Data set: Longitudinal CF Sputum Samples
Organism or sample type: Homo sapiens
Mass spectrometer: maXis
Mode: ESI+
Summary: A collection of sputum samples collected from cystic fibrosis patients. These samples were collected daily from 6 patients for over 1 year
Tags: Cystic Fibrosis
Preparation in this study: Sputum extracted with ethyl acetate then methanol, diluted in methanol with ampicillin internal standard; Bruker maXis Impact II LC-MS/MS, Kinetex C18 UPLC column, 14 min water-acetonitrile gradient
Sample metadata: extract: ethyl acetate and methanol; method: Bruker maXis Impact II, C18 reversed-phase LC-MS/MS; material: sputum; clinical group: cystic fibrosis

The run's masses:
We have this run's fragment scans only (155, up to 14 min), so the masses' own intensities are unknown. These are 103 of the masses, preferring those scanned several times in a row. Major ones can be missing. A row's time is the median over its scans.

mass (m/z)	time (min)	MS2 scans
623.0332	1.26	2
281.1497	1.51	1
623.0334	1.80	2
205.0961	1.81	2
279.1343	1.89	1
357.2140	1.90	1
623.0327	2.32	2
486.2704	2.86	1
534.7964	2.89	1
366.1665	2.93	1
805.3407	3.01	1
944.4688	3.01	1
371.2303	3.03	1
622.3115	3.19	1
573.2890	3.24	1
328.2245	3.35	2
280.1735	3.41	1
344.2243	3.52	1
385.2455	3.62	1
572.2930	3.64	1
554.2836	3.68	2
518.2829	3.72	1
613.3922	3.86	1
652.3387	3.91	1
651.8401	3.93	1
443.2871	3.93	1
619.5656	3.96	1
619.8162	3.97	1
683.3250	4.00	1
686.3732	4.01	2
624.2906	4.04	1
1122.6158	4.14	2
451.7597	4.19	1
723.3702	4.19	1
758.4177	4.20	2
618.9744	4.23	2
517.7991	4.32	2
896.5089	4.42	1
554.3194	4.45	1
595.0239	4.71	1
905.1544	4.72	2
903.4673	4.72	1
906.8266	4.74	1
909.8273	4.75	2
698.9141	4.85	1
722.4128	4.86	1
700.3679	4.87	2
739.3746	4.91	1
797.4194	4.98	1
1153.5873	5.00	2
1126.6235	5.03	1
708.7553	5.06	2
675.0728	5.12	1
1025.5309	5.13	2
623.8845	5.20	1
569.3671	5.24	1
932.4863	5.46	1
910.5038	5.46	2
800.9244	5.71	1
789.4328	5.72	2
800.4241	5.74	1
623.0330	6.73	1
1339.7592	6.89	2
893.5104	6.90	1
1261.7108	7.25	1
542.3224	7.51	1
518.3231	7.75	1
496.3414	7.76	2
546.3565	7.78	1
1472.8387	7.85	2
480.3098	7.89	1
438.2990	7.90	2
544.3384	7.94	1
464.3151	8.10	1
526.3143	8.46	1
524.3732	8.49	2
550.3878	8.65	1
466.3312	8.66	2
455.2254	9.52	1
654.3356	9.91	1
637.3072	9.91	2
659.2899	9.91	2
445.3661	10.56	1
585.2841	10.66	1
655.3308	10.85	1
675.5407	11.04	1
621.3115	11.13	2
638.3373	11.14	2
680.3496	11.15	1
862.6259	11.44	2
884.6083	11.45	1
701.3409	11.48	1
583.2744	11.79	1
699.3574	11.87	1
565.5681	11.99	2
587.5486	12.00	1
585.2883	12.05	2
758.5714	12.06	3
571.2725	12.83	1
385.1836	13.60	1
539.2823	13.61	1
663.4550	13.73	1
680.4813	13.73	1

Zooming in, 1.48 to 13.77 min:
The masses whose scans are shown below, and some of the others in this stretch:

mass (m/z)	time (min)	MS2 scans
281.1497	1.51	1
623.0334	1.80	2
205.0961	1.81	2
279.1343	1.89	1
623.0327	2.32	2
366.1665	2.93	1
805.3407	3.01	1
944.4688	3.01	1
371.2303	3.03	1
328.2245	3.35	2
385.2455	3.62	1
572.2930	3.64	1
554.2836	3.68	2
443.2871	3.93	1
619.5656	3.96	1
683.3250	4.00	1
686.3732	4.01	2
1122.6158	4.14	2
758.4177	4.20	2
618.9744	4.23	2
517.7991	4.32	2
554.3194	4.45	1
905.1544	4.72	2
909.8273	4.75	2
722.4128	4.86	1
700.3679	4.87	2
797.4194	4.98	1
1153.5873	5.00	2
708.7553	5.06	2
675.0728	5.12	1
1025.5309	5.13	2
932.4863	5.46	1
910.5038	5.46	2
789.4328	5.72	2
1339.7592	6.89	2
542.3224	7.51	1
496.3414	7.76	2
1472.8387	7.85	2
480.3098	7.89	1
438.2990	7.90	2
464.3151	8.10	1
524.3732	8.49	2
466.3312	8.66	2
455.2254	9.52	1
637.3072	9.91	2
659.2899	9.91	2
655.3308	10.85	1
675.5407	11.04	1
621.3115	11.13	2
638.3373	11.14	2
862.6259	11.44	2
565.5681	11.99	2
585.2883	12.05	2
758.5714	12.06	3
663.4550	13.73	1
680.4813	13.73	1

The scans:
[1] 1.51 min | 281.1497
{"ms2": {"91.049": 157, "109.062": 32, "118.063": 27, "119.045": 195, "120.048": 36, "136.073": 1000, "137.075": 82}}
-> Tyrosyl-Valine, CC(C)C(NC(=O)C(N)Cc1ccc(O)cc1)C(=O)O or a close isomer (C14H20N2O4, [M+H]+). Estimated probability 0.98. Likely class: Carboxylic acids and derivatives.
Peaks:
119.045 = C3H7N2O3+ loss of C11H14O
91.049 = C2H7N2O2+ loss of C12H14O2

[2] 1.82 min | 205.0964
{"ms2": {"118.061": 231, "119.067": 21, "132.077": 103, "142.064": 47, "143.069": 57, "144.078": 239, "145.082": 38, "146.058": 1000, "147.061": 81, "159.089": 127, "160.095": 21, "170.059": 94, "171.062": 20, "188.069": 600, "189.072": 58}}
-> Level 2: Tryptophan | C11H12N2O2 | [M+H]+ | NC(Cc1c[nH]c2ccccc12)C(=O)O.
Peaks:
188.069 = C11H10NO2+ loss of NH3
170.059 = C11H8NO+ loss of H2O + NH3
142.064 = C10H8N+ loss of CH5NO2

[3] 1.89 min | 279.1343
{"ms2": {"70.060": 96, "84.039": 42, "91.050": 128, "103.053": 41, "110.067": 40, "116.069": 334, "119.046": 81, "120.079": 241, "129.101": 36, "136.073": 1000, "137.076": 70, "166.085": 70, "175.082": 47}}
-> tyrosyl-proline, NC(Cc1ccc(O)cc1)C(=O)N1CCCC1C(=O)O or a close isomer (C14H18N2O4, [M+H]+). Estimated probability 0.93.
Peaks:
166.085 = C9H12NO2+ loss of C5H7NO2
119.046 = C3H7N2O3+ loss of C11H12O
103.053 = C8H7+ loss of C6H12N2O4
91.050 = C2H7N2O2+ loss of C12H12O2

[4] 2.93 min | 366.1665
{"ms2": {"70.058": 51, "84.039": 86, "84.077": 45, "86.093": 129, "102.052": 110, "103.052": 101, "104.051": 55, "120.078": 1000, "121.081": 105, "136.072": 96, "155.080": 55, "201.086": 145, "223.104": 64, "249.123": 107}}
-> Likely formula C17H23N3O6 ([M+H]+, ion C17H24N3O6+). This scan alone may not settle the call. Estimated probability 0.82.
Peaks:
249.123 = C13H17N2O3+ loss of C4H7NO3
201.086 = C8H13N2O4+ loss of C9H11NO2
155.080 = C7H11N2O2+
136.072 = C3H10N3O3+
104.051 = C7H6N+
Ranked candidates for C17H23N3O6 [M+H]+:
Phe-Glu-Ala, CC(NC(=O)C(CCC(=O)O)NC(=O)C(N)Cc1ccccc1)C(=O)O (0.17)
other (0.83)

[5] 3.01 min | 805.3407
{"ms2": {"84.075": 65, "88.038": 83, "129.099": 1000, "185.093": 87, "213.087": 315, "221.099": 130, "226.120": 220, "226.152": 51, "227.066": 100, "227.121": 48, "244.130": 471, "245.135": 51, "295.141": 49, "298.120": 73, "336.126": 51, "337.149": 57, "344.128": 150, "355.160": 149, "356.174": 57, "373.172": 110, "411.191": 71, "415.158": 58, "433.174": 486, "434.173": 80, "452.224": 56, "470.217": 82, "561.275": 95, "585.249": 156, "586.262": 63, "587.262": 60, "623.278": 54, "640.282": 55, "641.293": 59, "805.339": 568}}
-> Tentative composition C32H53N8O14S+. Estimated probability 0.58.
Peaks:
805.339 = precursor
226.152 = C6H20N5O4+

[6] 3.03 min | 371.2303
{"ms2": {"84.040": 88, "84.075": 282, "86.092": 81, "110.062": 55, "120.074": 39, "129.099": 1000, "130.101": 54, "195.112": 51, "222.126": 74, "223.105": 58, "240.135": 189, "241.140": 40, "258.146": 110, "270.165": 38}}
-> The ion is C17H31N4O5+. This scan alone may not settle the call.

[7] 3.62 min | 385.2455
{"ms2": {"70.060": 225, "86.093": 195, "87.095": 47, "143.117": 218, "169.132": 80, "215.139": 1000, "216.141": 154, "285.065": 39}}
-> Likely formula C18H32N4O5 ([M+H]+, ion C18H33N4O5+). Estimated probability 0.97.
Peaks:
215.139 = C10H19N2O3+ loss of C8H14N2O2
169.132 = C9H17N2O+
143.117 = C7H15N2O+
Ranked candidates for C18H32N4O5 [M+H]+:
CC(C)CC(NC(=O)CN)C(=O)N1CCCC1C(=O)NC(C(=O)O)C(C)C (in silico) (0.09)
CCC(C)C(NC(=O)CN)C(=O)N1CCCC1C(=O)NC(C(=O)O)C(C)C (in silico) (0.08)
other (0.83)

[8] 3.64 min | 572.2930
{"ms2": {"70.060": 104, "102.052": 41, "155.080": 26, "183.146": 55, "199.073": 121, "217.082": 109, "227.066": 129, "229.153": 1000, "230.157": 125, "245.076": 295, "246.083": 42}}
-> The ion is C25H42N5O10+. Estimated probability 0.99.
Peaks:
245.076 = C9H13N2O6+
229.153 = C11H21N2O3+
227.066 = C9H11N2O5+
217.082 = C8H13N2O5+

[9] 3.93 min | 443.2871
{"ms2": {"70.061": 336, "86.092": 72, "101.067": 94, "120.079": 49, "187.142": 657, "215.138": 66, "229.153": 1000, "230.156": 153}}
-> Likely formula C21H38N4O6 ([M+H]+, ion C21H39N4O6+). Estimated probability 0.97.
Peaks:
229.153 = C11H21N2O3+
215.138 = C10H19N2O3+
187.142 = C9H19N2O2+
120.079 = C8H10N+
Ranked candidates for C21H38N4O6 [M+H]+:
CCC(C)C(NC(=O)C1CCCN1C(=O)C(NC(=O)C(N)C(C)O)C(C)CC)C(=O)O (in silico) (0.04)
CCC(C)C(NC(=O)C(N)C(C)O)C(=O)N1CCCC1C(=O)NC(CC(C)C)C(=O)O (in silico) (0.04)
CCC(C)C(N)C(=O)NC(C(=O)N1CCCC1C(=O)NC(CC(C)C)C(=O)O)C(C)O (0.03)
CCC(C)C(NC(=O)C1CCCN1C(=O)C(CC(C)C)NC(=O)C(N)C(C)O)C(=O)O (in silico) (0.03)
other (0.86)

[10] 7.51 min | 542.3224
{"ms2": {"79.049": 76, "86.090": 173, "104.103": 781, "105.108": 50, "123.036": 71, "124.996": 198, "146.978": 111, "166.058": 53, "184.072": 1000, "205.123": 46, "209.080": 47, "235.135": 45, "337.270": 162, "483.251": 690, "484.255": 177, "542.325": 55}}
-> The ion is C26H50NNaO7P+. Estimated probability 0.97. Likely class: Glycerophospholipids.
Peaks:
542.325 = precursor
483.251 = C23H41NaO7P+ loss of C3H9N
205.123 = C13H17O2+

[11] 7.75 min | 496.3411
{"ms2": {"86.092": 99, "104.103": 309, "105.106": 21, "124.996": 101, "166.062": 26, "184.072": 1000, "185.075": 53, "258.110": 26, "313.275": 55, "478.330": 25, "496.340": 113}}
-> Lipid LPC 16:0 (C24H50NO7P, [M+H]+), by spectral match.
Peaks:
496.340 = precursor
478.330 = C24H49NO6P+ loss of H2O
313.275 = C19H37O3+ loss of C5H14NO4P
184.072 = C5H15NO4P+
166.062 = C5H13NO3P+

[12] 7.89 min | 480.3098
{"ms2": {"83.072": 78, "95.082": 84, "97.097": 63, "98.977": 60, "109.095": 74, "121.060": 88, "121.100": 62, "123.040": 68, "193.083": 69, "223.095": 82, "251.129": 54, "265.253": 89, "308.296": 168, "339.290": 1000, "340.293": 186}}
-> LPE 18:1, C23H46NO7P, [M+H]+; lysophosphatidylethanolamine by its class-specific fragments.
Peaks:
339.290 = C21H39O3+ loss of C2H8NO4P
308.296 = C20H38NO+ loss of C3H9O6P
265.253 = C18H33O+
223.095 = C12H15O4+
121.100 = C9H13+

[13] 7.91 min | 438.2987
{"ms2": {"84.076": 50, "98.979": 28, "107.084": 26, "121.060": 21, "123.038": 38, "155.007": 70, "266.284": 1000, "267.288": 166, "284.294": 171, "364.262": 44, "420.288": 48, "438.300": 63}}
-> Likely formula C21H44NO6P ([M+H]+, ion C21H45NO6P+). Estimated probability 0.97. Likely class: Glycerophospholipids.
Peaks:
438.300 = precursor
420.288 = C21H43NO5P+ loss of H2O
364.262 = C18H39NO4P+ loss of C3H6O2
284.294 = C18H38NO+ loss of C3H7O5P
266.284 = C18H36N+ loss of C3H9O6P

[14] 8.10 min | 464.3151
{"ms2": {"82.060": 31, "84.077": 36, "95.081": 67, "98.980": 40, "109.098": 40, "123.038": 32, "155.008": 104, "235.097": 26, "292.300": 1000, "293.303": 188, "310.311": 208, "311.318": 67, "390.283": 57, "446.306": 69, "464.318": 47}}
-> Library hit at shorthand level: LPE O-18:2 | C23H46NO6P | [M+H]+.
Peaks:
446.306 = C23H45NO5P+ loss of H2O
310.311 = C20H40NO+ loss of C3H7O5P
292.300 = C20H38N+ loss of C3H9O6P

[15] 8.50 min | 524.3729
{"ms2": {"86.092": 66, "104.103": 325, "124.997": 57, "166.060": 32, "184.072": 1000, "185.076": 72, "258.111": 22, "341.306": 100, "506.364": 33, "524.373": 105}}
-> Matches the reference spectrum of LPC 18:0: C26H54NO7P, ion [M+H]+.
Peaks:
524.373 = precursor
506.364 = C26H53NO6P+ loss of H2O
341.306 = C21H41O3+ loss of C5H14NO4P
184.072 = C5H15NO4P+

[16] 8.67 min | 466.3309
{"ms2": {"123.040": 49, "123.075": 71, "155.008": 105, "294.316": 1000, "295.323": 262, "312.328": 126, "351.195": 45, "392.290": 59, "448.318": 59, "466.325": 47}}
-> Likely formula C23H48NO6P ([M+H]+, ion C23H49NO6P+). Estimated probability 0.98.
Peaks:
466.325 = precursor
448.318 = C23H47NO5P+ loss of H2O
392.290 = C20H43NO4P+ loss of C3H6O2
351.195 = C16H32O6P+ loss of C7H17N
312.328 = C20H42NO+ loss of C3H7O5P
294.316 = C20H40N+ loss of C3H9O6P
Ranked candidates for C23H48NO6P [M+H]+:
CCCCCCCCC=CCCCCCCCCNCCOP(=O)(O)OCC(O)CO (in silico) (0.09)
other (0.91)

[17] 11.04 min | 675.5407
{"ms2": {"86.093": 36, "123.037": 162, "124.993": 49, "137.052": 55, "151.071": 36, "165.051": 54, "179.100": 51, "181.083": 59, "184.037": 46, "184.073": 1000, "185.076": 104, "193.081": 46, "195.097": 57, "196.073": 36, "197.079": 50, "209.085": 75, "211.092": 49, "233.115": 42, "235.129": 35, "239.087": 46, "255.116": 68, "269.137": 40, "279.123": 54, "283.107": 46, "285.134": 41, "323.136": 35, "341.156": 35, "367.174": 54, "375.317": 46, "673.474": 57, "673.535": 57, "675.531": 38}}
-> Fragments are those of a sphingomyelin. Mass fits SM 32:1;O2, C37H75N2O6P, as [M+H]+.
Peaks:
233.115 = C14H17O3+
184.073 = C5H15NO4P+
184.037 = C4H11NO5P+

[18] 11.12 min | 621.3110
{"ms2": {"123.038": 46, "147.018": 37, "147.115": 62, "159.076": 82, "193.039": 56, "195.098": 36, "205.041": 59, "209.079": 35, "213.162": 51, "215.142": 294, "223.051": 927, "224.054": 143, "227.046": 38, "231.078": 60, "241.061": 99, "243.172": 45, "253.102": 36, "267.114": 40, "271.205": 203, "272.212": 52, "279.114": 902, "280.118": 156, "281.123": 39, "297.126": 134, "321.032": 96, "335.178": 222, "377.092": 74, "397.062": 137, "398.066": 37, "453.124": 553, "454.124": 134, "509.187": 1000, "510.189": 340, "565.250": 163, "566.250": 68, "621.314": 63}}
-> Likely formula C33H50O7P2 ([M+H]+, ion C33H51O7P2+). Estimated probability 0.92.
Peaks:
621.314 = precursor
565.250 = C29H43O7P2+ loss of C4H8
509.187 = C25H35O7P2+ loss of C8H16
453.124 = C21H27O7P2+ loss of C12H24
397.062 = C17H19O7P2+
377.092 = C15H23O7P2+
271.205 = C19H27O+
243.172 = C17H23O+
241.061 = C11H14O4P+
223.051 = C11H12O3P+
215.142 = C15H19O+
213.162 = C16H21+

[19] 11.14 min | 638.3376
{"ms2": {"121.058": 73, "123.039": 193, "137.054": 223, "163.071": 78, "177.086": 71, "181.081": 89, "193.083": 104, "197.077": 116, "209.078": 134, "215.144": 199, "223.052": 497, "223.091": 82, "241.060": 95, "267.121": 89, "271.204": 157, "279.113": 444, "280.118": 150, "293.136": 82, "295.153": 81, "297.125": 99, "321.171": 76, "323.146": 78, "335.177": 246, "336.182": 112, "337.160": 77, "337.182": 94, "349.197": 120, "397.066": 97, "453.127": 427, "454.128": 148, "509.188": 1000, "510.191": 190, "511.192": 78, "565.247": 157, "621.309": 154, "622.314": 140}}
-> Comes out with scan 18, and together they fit one molecule, C33H50O7P2, as [M+H]+ there and [M+NH4]+ here. Tentatively CC(C)(C)c1ccc(OP2OCC3(CO2)COP(=O)(Oc2ccc(C(C)(C)C)cc2C(C)(C)C)OC3)c(C(C)(C)C)c1 (C33H50O7P2, [M+NH4]+). This scan alone may not settle the call. Estimated probability 0.50.
Peaks:
621.309 = C33H51O7P2+ loss of NH3
565.247 = C29H43O7P2+ loss of C4H11N
509.188 = C25H35O7P2+ loss of C8H19N
349.197 = C27H25+
337.160 = C25H21O+
271.204 = C19H27O+
241.060 = C11H14O4P+
215.144 = C15H19O+
Ranked candidates for C33H50O7P2 [M+NH4]+:
CC(C)(C)c1ccc(OP2OCC3(CO2)COP(=O)(Oc2ccc(C(C)(C)C)cc2C(C)(C)C)OC3)c(C(C)(C)C)c1 (0.50)
other (0.50)

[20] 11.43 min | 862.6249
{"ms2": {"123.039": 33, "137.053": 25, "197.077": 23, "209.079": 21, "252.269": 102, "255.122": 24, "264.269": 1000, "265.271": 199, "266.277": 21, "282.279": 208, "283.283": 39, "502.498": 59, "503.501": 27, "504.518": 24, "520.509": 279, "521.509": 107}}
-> [M+H]+ of Hex2Cer 18:1;O2/16:0, C46H87NO13; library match, given at the level the spectrum supports.
Peaks:
520.509 = C34H66NO2+
502.498 = C34H64NO+
282.279 = C18H36NO+
264.269 = C18H34N+
252.269 = C17H34N+

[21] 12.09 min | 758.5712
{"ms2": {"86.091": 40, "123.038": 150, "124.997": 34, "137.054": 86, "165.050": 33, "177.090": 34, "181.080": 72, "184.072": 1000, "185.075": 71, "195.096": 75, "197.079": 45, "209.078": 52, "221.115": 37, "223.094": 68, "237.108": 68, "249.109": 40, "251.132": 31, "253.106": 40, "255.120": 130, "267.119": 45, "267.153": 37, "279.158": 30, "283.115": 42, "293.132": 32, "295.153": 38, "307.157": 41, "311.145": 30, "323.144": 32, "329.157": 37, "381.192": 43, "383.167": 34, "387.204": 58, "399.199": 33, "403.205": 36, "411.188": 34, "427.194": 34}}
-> phosphatidylcholine; PC 34:2; C42H80NO8P; [M+H]+.
Peaks:
255.120 = C13H19O5+
209.078 = C11H13O4+
197.079 = C10H13O4+
184.072 = C5H15NO4P+

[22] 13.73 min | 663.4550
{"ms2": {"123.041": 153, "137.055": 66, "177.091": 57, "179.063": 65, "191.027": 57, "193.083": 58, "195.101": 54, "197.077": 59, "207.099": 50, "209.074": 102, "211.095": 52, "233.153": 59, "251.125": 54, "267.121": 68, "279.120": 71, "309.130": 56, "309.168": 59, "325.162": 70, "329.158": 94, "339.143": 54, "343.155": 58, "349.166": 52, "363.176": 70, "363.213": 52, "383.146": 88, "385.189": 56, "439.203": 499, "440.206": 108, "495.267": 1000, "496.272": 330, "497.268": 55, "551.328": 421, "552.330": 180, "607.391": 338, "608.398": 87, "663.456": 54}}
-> C42H63O4P, [M+H]+: Tris(2,4-di-tert-butylphenyl)phosphate or an isomer (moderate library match). CC(C)(C)c1ccc(OP(=O)(Oc2ccc(C(C)(C)C)cc2C(C)(C)C)Oc2ccc(C(C)(C)C)cc2C(C)(C)C)c(C(C)(C)C)c1.
Peaks:
663.456 = precursor
607.391 = C38H56O4P+ loss of C4H8
551.328 = C34H48O4P+ loss of C8H16
495.267 = C30H40O4P+ loss of C12H24
439.203 = C26H32O4P+

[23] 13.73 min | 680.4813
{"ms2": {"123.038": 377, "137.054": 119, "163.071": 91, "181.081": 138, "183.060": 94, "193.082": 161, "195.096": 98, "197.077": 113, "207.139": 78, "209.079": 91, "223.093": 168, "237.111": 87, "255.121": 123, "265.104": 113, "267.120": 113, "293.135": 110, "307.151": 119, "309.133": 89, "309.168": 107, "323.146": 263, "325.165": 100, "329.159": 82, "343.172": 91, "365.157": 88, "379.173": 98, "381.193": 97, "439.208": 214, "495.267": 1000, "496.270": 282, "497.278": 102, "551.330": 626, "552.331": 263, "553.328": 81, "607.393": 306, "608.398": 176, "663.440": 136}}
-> Elutes with scan 22, and together they fit one molecule, C42H63O4P, as [M+H]+ there and [M+NH4]+ here. Likely Tris(2,4-di-tert-butylphenyl)phosphate, CC(C)(C)c1ccc(OP(=O)(Oc2ccc(C(C)(C)C)cc2C(C)(C)C)Oc2ccc(C(C)(C)C)cc2C(C)(C)C)c(C(C)(C)C)c1 (C42H63O4P, [M+NH4]+). This scan alone may not settle the call. Estimated probability 0.75.
Peaks:
607.393 = C38H56O4P+ loss of C4H11N
551.330 = C34H48O4P+ loss of C8H19N
497.278 = C30H42O4P+ loss of C12H25N
495.267 = C30H40O4P+ loss of C12H27N
Ranked candidates for C42H63O4P [M+NH4]+:
Tris(2,4-di-tert-butylphenyl)phosphate, CC(C)(C)c1ccc(OP(=O)(Oc2ccc(C(C)(C)C)cc2C(C)(C)C)Oc2ccc(C(C)(C)C)cc2C(C)(C)C)c(C(C)(C)C)c1 (0.75)
other (0.25)

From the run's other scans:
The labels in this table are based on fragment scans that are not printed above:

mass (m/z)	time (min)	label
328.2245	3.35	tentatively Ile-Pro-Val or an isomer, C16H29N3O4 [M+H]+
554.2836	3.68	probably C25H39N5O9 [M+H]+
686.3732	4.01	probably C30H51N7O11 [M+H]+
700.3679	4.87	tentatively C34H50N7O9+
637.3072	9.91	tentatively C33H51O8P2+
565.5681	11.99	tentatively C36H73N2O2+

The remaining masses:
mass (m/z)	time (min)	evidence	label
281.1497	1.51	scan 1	Tyrosyl-Valine or an isomer, C14H20N2O4 [M+H]+
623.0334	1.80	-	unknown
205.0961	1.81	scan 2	putatively Tryptophan, C11H12N2O2 [M+H]+
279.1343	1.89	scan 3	tyrosyl-proline or an isomer, C14H18N2O4 [M+H]+
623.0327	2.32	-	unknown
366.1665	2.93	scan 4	probably C17H23N3O6 [M+H]+
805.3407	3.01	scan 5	tentatively C32H53N8O14S+
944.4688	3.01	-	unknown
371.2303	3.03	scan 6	probably C17H31N4O5+
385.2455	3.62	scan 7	probably C18H32N4O5 [M+H]+
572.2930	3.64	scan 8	C25H42N5O10+
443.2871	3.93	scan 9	probably C21H38N4O6 [M+H]+
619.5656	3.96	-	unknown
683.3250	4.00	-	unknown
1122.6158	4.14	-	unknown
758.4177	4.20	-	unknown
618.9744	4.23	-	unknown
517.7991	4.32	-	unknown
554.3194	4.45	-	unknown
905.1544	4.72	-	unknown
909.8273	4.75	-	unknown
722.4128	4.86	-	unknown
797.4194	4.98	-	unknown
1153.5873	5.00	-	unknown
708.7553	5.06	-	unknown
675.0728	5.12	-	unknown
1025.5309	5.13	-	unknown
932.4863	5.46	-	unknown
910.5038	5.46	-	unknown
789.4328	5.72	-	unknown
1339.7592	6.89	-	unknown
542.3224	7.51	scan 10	C26H50NNaO7P+
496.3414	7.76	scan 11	putatively LPC 16:0, C24H50NO7P [M+H]+
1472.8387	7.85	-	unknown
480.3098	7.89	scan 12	LPE 18:1, C23H46NO7P [M+H]+
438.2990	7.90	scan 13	probably C21H44NO6P [M+H]+
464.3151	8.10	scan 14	putatively LPE O-18:2, C23H46NO6P [M+H]+
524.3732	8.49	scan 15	putatively LPC 18:0, C26H54NO7P [M+H]+
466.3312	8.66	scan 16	probably C23H48NO6P [M+H]+
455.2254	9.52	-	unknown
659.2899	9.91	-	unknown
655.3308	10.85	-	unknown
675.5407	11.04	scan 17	SM 32:1;O2, C37H75N2O6P [M+H]+
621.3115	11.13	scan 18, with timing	probably [M+H]+ of the molecule that gives 638.3373 (C33H50O7P2), usually a lab contaminant
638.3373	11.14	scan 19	tentatively CC(C)(C)c1ccc(OP2OCC3(CO2)COP(=O)(Oc2ccc(C(C)(C)C)cc2C(C)(C)C)OC3)c(C(C)(C)C)c1, C33H50O7P2 [M+NH4]+, usually a lab contaminant
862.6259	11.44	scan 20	putatively Hex2Cer 18:1;O2/16:0, C46H87NO13 [M+H]+
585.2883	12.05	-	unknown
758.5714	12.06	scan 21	PC 34:2, C42H80NO8P [M+H]+
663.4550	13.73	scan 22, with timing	probably [M+H]+ of the molecule that gives 680.4813 (likely Tris(2,4-di-tert-butylphenyl)phosphate), usually a lab contaminant
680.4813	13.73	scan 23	likely Tris(2,4-di-tert-butylphenyl)phosphate, C42H63O4P [M+NH4]+, usually a lab contaminant

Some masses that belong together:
- At 11.14 min, 2 masses probably come from one molecule, tentatively CC(C)(C)c1ccc(OP2OCC3(CO2)COP(=O)(Oc2ccc(C(C)(C)C)cc2C(C)(C)C)OC3)c(C(C)(C)C)c1 (C33H50O7P2), usually a lab contaminant: 638.3373 [M+NH4]+ and 621.3115 [M+H]+.
- At 13.73 min, 2 masses probably come from one molecule, likely Tris(2,4-di-tert-butylphenyl)phosphate (C42H63O4P), usually a lab contaminant: 680.4813 [M+NH4]+ and 663.4550 [M+H]+.